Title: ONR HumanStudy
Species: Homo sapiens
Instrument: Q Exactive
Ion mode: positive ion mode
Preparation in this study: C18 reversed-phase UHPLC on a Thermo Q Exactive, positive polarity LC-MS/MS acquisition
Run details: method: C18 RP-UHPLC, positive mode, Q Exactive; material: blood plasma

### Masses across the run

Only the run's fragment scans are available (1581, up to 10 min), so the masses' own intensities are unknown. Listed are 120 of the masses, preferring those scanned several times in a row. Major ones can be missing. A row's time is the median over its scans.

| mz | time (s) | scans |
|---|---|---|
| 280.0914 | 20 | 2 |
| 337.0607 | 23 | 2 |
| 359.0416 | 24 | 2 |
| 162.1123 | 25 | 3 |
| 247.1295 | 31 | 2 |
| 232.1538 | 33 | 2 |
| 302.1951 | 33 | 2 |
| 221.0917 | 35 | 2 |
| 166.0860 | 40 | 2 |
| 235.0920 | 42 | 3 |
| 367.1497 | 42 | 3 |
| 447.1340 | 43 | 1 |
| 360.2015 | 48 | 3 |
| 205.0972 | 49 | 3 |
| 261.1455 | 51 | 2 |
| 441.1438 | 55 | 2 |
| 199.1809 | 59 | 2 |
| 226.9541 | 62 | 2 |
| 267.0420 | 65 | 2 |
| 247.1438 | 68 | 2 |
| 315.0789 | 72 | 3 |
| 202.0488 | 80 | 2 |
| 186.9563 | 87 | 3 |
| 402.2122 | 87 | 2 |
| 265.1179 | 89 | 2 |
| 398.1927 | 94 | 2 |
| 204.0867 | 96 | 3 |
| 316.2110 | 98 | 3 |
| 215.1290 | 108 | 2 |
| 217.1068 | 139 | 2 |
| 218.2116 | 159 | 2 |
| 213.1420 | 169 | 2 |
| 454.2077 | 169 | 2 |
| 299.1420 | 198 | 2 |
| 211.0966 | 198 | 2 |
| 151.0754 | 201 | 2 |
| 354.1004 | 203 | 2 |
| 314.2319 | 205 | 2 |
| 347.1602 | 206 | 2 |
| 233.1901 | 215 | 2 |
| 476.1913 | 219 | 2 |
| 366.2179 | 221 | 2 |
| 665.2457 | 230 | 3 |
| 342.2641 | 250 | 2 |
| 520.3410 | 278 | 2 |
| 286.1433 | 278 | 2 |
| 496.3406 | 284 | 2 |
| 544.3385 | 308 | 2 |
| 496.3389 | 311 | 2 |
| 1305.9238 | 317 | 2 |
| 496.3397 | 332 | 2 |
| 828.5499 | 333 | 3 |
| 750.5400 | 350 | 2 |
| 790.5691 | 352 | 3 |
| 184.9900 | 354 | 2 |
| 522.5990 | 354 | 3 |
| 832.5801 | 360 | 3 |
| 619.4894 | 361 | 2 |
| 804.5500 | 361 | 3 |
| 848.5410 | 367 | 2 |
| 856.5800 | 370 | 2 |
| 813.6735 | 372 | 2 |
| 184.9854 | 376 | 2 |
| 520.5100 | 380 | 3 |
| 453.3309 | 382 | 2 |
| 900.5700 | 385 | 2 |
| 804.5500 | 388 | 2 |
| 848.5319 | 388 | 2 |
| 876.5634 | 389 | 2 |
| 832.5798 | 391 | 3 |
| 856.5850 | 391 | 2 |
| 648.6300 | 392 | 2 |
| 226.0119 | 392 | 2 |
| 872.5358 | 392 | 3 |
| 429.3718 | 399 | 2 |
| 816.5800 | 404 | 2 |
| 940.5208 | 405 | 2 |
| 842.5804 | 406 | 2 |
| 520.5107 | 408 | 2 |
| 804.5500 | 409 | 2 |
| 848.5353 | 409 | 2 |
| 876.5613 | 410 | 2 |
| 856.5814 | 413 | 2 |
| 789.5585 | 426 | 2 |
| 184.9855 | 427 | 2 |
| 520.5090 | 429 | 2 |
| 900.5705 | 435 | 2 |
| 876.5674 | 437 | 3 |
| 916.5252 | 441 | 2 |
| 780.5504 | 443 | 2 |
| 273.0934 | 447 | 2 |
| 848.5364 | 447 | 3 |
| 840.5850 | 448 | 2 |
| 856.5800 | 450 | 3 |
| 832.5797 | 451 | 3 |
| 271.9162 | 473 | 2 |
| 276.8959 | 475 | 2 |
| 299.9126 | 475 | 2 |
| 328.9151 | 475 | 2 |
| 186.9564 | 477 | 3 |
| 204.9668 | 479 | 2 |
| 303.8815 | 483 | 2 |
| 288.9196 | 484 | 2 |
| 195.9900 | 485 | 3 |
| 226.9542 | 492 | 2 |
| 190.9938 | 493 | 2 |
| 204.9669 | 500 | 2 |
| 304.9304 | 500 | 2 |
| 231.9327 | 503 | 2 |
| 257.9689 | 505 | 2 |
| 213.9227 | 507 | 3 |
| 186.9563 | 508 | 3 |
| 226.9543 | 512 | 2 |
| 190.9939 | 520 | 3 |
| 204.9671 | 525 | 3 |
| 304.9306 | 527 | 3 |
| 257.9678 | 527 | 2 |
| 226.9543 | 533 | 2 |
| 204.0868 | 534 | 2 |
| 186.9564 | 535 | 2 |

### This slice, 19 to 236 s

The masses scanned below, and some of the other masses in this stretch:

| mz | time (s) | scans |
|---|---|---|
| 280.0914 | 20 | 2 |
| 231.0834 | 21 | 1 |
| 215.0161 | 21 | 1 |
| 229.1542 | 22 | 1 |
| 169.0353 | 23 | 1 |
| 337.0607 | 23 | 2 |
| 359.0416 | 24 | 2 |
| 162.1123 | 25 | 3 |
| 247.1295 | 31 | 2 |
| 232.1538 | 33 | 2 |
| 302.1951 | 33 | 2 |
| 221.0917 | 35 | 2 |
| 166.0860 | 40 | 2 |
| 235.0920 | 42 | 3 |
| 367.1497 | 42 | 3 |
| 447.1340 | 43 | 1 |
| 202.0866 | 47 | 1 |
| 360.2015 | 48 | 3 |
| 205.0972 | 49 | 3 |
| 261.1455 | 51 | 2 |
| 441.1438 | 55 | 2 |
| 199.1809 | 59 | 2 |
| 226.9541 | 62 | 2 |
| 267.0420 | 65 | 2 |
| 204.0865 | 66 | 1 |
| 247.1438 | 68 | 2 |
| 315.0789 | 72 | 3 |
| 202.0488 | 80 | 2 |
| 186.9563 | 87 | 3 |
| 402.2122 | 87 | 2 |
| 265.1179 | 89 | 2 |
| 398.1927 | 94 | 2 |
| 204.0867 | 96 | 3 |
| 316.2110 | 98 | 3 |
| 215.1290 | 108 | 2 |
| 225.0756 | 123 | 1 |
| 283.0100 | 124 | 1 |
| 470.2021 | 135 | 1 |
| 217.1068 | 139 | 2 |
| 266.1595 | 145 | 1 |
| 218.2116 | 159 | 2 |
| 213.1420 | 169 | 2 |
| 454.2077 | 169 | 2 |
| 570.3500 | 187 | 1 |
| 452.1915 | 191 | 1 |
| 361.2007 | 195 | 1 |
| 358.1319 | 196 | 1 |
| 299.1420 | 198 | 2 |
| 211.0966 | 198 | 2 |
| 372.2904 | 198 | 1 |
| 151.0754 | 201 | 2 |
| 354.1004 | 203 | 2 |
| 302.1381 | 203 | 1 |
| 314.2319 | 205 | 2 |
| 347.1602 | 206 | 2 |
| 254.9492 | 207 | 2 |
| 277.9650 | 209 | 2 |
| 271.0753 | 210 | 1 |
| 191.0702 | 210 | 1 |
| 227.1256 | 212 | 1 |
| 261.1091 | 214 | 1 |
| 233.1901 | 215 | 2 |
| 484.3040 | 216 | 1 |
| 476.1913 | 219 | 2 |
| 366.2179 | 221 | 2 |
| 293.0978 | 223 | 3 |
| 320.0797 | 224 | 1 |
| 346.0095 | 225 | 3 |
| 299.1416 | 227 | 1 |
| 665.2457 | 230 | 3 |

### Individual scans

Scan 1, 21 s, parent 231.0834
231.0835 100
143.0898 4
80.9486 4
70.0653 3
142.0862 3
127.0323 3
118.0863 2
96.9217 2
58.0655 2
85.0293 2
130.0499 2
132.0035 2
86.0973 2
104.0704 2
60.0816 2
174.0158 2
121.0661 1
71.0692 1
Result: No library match. No confident formula.

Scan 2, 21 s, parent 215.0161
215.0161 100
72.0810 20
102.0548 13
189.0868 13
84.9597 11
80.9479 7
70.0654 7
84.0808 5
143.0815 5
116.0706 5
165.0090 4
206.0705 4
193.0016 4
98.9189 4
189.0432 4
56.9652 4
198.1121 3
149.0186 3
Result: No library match. No confident formula.

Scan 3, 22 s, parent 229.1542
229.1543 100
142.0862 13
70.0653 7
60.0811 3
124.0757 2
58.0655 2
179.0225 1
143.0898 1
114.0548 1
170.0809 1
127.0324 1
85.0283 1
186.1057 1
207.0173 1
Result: [M]+ of C11H21N2O3, probably Tmap, CC(C(=O)N1CCCC1C(=O)[O-])[N+](C)(C)C. Estimated probability 0.70.
Annotated peaks:
  58.0655 C3H8N+ (loss of C8H13NO3)
  60.0811 C3H10N+ protonated trimethylamine
  70.0653 C4H8N+ pyrrolinium (proline/pyrrolidine immonium)
  85.0283 C4H5O2+ (loss of C7H16N2O)
  114.0548 C5H8NO2+ (loss of C6H13NO)
  124.0757 C7H10NO+ (loss of C4H11NO2)
  142.0862 C7H12NO2+ (loss of C4H9NO)
  170.0809 C8H12NO3+ (loss of C3H9N)
  229.1543 C11H21N2O3+ precursor
Structure candidates for C11H20N2O3 [M]+, most likely first:
  0.70 Tmap, CC(C(=O)N1CCCC1C(=O)[O-])[N+](C)(C)C
  0.30 none of these

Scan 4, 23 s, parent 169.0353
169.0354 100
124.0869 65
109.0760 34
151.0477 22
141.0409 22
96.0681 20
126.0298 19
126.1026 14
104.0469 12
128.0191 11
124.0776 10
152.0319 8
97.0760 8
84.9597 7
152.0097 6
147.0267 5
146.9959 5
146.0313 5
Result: Ion formula C5H5N4O3+; adduct and structure open. Much of the strong signal is not assigned to this ion.

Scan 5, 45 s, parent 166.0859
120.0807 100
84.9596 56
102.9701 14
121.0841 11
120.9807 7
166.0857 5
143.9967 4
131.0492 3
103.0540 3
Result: Ion C9H12NO2+, likely [M+H]+ of C9H11NO2; structure open. Estimated probability 0.98.
Annotated peaks:
  120.0807 C8H10N+ (loss of CH2O2)
  166.0857 C9H12NO2+ precursor
Structure candidates for C9H11NO2 [M+H]+, most likely first:
  0.42 Phenylalanine, NC(Cc1ccccc1)C(=O)O
  0.58 none of these

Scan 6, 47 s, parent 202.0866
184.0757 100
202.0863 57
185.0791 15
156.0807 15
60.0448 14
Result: Formula C12H11NO2 ([M+H]+), rings plus double bonds: 8. No structure assigned.
Annotated peaks:
  60.0448 C2H6NO+ (loss of C10H6O)
  156.0807 C11H10N+ (loss of CH2O2)
  184.0757 C12H10NO+ (loss of H2O)
  202.0863 C12H12NO2+ precursor

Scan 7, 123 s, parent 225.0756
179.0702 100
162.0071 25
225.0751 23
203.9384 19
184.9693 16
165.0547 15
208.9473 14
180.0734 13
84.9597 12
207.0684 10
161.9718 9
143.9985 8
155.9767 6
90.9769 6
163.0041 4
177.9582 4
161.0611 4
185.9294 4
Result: Ion C11H13O5+, likely [M+H]+ of C11H12O5; structure open. Estimated probability 0.96.
Annotated peaks:
  165.0547 C9H9O3+ (loss of C2H4O2)
  179.0702 C10H11O3+ (loss of CH2O2)
  225.0751 C11H13O5+ precursor

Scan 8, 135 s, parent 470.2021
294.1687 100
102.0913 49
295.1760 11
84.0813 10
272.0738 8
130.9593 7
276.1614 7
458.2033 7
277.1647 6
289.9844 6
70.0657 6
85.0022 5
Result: Best ion formula, uncertain: C22H32NO10+. This ion alone may not settle the call. Estimated probability 0.73.
Annotated peaks:
  277.1647 C13H25O6+ (loss of C9H7NO4)
  294.1687 C16H24NO4+ (loss of C6H8O6)
  295.1760 C13H27O7+ (loss of C9H5NO3)

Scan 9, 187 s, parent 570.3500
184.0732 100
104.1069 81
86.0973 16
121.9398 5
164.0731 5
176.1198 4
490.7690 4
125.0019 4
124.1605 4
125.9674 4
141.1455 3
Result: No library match. No confident formula. Fragments with one fitting formula: 104.1069 C5H14NO+, 86.0973 C5H12N+. Commonly read as 104.1069 (choline), though other structures fit.

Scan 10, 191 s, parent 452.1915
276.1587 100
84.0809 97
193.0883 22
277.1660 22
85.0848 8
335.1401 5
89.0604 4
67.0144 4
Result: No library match. Ranked ion formulas (unconfirmed): C22H30NO9+, score 0.52. Under C22H30NO9+: fragment formulas: 277.1660 C13H25O6+, 276.1587 C16H22NO3+, 89.0604 C4H9O2+. Neutral losses: C6H8O6 to 276.1587.

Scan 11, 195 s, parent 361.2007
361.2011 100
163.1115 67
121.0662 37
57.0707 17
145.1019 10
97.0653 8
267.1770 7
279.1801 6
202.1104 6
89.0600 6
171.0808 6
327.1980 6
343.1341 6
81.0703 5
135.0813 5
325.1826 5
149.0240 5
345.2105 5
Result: Ion C21H29O5+, likely [M+H]+ of C21H28O5; structure open. Estimated probability 0.97.
Annotated peaks:
  57.0707 C4H9+
  81.0703 C6H9+
  97.0653 C6H9O+
  135.0813 C9H11O+
  145.1019 C11H13+
  149.0240 C8H5O3+
  163.1115 C11H15O+ (loss of C10H14O4)
  171.0808 C12H11O+ (loss of C9H18O4)
  361.2011 C21H29O5+ precursor
Structure candidates for C21H28O5 [M+H]+, most likely first:
  0.42 Cortisone, CC12CCC(=O)C=C1CCC1C2C(=O)CC2(C)C1CCC2(O)C(=O)CO
  0.08 aldosterone hemiacetal, CC12CCC(=O)C=C1CCC1C2C2CC3(C(O)O2)C(C(=O)CO)CCC13
  0.08 CC12CCC(=O)C=C1CCC1C2C(O)CC2(C)C1CC1OC12C(=O)CO
  0.05 Aldosterone, CC12CCC(=O)C=C1CCC1C2C(O)CC2(C=O)C(C(=O)CO)CCC12
  0.05 CC12CCC(=O)C=C1CCC1C2C(O)CC2(C)C1CCC21COC(=O)O1
  0.32 none of these

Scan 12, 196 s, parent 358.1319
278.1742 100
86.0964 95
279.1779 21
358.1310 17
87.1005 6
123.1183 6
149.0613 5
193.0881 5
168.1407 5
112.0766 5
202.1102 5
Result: Ion C16H24NO6S+, likely [M+H]+ of C16H23NO6S; structure open. Estimated probability 0.97.
Annotated peaks:
  86.0964 C5H12N+
  112.0766 C6H10NO+
  278.1742 C16H24NO3+ (loss of SO3)
  358.1310 C16H24NO6S+ precursor
Structure candidates for C16H23NO6S [M+H]+, most likely first:
  0.50 Desmethyltetrahydropiperine sulfate, O=C(CCCCc1ccc(O)c(OS(=O)(=O)O)c1)N1CCCCC1
  0.03 O=C(CCCCc1ccc(OS(=O)(=O)O)c(O)c1)N1CCCCC1 (in silico)
  0.47 none of these

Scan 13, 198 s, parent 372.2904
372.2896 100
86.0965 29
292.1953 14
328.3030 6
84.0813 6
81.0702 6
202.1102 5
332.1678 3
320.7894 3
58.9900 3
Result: Best ion formula, uncertain: C24H38NO2+. Estimated probability 0.83.
Annotated peaks:
  81.0702 C6H9+
  84.0813 C5H10N+
  86.0965 C5H12N+
  372.2896 C24H38NO2+ precursor
Structure candidates for C24H37NO2 [M+H]+, most likely first:
  0.14 CC12CCC3C(CCC4C(N5CCCCC5)C(=O)CCC34C)C1CCC2=O
  0.07 CCN(CC)CCC12CCC(=O)CC1=CCC1C3CCC(=O)C3(C)CCC12
  0.05 CC12CCC3C(CC4OC45CC(N4CCCCC4)CCC35C)C1CCC2=O
  0.74 none of these

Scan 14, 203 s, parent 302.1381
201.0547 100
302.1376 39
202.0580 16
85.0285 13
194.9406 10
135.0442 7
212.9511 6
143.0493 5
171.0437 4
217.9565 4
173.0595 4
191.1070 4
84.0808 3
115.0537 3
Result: Ion formula C17H20NO4+; adduct and structure open. Estimated probability 1.00.
Annotated peaks:
  85.0285 C4H5O2+
  135.0442 C8H7O2+ (loss of C9H13NO2)
  143.0493 C10H7O+ (loss of C7H13NO3)
  171.0437 C11H7O2+ (loss of C6H13NO2)
  173.0595 C11H9O2+ (loss of C6H11NO2)
  201.0547 C12H9O3+ (loss of C5H11NO)
  302.1376 C17H20NO4+ precursor

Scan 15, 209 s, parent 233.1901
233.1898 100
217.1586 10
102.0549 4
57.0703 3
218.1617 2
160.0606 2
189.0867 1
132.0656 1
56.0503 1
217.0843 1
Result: Best ion formula, uncertain: C16H25O+. This spectrum alone may not be enough to confirm it. Estimated probability 0.83.
Annotated peaks:
  57.0703 C4H9+ (loss of C12H16O)
  217.1586 C15H21O+ (loss of CH4)
  233.1898 C16H25O+ precursor
Structure candidates for C16H24O [M+H]+, most likely first:
  0.22 1-(3,5-ditert-butylphenyl)ethanone, CC(=O)c1cc(C(C)(C)C)cc(C(C)(C)C)c1
  0.78 none of these

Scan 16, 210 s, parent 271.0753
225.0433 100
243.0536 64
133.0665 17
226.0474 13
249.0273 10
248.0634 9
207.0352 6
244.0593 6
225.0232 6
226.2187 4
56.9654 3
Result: Reads as siloxane background ion. Estimated probability 0.95.

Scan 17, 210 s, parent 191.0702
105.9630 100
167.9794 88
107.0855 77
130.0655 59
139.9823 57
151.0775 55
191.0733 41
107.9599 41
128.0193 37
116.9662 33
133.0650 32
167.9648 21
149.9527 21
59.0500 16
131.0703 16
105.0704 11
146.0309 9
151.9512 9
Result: Ion formula C11H11O3+; adduct and structure open. Much of the strong signal is not assigned to this ion.

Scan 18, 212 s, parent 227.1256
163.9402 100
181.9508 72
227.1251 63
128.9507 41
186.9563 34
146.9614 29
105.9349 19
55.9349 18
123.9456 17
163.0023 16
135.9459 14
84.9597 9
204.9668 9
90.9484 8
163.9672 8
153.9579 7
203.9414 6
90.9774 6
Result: Reads as inorganic or metal-containing ion. Estimated probability 0.80.

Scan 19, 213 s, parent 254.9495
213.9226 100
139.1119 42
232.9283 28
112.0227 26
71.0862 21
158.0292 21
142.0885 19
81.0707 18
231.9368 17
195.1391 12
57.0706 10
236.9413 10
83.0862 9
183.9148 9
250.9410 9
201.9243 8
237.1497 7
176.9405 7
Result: Reads as iron adduct ion (FeC4H9NO6S+). Estimated probability 0.74.

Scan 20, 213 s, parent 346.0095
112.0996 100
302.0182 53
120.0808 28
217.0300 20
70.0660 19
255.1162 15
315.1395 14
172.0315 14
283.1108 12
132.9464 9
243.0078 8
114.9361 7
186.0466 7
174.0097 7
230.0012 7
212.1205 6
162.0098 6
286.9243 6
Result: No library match. No confident formula. Neutral losses: CO2 to 302.0182. Fragments with one fitting formula: 120.0808 C8H10N+, 70.0660 C4H8N+. Commonly read as 120.0808 (phenylalanine immonium), 70.0660 (proline immonium), though other structures fit.

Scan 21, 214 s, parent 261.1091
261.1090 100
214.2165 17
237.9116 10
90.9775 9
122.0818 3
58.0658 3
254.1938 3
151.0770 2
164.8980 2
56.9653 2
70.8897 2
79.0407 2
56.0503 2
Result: Reads as inorganic or metal-containing ion. This scan alone may not settle the call. Estimated probability 0.78.

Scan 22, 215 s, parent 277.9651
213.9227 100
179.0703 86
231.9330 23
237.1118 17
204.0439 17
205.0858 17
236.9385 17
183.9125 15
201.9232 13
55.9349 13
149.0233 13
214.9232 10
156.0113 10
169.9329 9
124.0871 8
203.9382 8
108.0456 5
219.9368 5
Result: Reads as inorganic or metal-containing ion. Estimated probability 0.80.

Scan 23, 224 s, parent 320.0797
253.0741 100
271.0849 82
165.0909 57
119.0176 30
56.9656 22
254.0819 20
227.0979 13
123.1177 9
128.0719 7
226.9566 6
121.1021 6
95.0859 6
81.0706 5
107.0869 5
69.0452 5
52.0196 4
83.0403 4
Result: Reads as metal adduct ion. Estimated probability 0.54.

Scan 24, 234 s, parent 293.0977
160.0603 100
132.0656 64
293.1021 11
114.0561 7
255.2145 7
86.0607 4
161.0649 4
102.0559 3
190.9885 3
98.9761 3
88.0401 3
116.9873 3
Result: [M+H]+ of EDTA (C10H16N2O8); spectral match. O=C(O)CN(CCN(CC(=O)O)CC(=O)O)CC(=O)O. Belongs to Organic acids and derivatives / Carboxylic acids and derivatives.
Annotated peaks:
  86.0607 C4H8NO+
  88.0401 C3H6NO2+
  102.0559 C4H8NO2+ (loss of C6H9NO6)
  132.0656 C5H10NO3+ (loss of C5H7NO5)
  160.0603 C6H10NO4+ (piece *CCN(CC(=O)O)CC(=O)O)

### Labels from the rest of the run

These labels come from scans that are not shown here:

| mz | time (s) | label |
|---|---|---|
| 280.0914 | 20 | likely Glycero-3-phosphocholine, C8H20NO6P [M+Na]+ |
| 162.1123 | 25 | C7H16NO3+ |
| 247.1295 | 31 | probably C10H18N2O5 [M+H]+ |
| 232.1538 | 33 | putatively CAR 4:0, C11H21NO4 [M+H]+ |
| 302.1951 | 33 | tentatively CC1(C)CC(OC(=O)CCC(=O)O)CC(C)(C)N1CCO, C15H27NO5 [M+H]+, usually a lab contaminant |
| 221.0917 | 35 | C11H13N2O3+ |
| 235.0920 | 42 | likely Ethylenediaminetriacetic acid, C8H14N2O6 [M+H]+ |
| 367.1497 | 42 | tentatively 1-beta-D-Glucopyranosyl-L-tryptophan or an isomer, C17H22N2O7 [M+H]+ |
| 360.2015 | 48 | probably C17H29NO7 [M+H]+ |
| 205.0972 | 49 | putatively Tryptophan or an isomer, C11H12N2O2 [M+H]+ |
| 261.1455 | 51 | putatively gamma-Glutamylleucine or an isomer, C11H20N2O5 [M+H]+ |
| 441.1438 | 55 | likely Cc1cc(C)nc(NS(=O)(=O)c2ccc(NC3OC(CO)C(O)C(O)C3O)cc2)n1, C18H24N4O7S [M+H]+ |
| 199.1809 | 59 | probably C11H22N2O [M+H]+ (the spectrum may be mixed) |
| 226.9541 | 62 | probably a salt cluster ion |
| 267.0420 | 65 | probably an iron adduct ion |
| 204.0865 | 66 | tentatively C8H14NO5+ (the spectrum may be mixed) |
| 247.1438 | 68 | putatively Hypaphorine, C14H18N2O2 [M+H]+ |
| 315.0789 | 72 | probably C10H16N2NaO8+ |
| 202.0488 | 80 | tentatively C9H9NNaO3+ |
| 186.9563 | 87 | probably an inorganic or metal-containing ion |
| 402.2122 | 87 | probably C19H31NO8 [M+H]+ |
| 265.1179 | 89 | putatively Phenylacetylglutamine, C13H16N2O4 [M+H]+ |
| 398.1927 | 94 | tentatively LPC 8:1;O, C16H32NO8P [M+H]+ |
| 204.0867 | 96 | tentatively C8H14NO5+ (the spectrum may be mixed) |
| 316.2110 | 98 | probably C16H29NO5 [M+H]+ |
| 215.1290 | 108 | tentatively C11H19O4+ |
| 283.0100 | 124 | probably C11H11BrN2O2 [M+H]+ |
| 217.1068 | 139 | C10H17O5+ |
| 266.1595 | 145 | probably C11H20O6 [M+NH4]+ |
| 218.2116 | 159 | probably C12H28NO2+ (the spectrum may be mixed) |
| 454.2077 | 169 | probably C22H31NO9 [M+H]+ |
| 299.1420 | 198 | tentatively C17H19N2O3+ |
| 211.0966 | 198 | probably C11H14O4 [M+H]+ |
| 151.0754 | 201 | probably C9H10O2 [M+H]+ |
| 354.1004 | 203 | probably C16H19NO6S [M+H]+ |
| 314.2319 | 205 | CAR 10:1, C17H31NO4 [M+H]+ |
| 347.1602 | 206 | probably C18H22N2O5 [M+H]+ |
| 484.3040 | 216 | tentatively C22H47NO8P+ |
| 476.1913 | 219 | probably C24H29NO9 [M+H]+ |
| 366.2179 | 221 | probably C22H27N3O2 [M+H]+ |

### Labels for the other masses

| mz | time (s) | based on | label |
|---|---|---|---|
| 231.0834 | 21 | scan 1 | no label |
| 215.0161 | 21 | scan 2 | no label |
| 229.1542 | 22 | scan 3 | likely Tmap, C11H21N2O3 [M]+ |
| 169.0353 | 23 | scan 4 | probably C5H5N4O3+ (the spectrum may be mixed) |
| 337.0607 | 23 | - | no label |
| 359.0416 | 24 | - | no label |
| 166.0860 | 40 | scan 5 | probably C9H11NO2 [M+H]+ |
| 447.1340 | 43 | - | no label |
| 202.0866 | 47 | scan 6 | probably C12H11NO2 [M+H]+ |
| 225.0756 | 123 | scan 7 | probably C11H12O5 [M+H]+ |
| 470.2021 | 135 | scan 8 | tentatively C22H32NO10+ |
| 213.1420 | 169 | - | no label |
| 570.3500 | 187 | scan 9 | no label |
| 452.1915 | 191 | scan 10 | no label |
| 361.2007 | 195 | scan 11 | probably C21H28O5 [M+H]+ |
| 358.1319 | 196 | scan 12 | probably C16H23NO6S [M+H]+ |
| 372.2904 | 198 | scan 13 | tentatively C24H38NO2+ |
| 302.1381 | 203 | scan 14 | C17H20NO4+ |
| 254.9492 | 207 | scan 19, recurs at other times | probably an iron adduct ion (perhaps background, or a peak's tail) |
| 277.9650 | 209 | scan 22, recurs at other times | probably an inorganic or metal-containing ion (perhaps background, or a peak's tail) |
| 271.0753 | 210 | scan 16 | probably a siloxane background ion |
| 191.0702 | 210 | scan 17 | probably C11H11O3+ (the spectrum may be mixed) |
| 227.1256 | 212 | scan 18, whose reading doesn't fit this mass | no label |
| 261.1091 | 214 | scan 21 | probably an inorganic or metal-containing ion |
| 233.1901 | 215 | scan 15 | tentatively C16H25O+ |
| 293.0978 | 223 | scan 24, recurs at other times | putatively EDTA, C10H16N2O8 [M+H]+, usually a lab contaminant (perhaps background, or a peak's tail) |
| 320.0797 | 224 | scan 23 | probably a metal adduct ion |
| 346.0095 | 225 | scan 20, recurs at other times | no label (perhaps background, or a peak's tail) |
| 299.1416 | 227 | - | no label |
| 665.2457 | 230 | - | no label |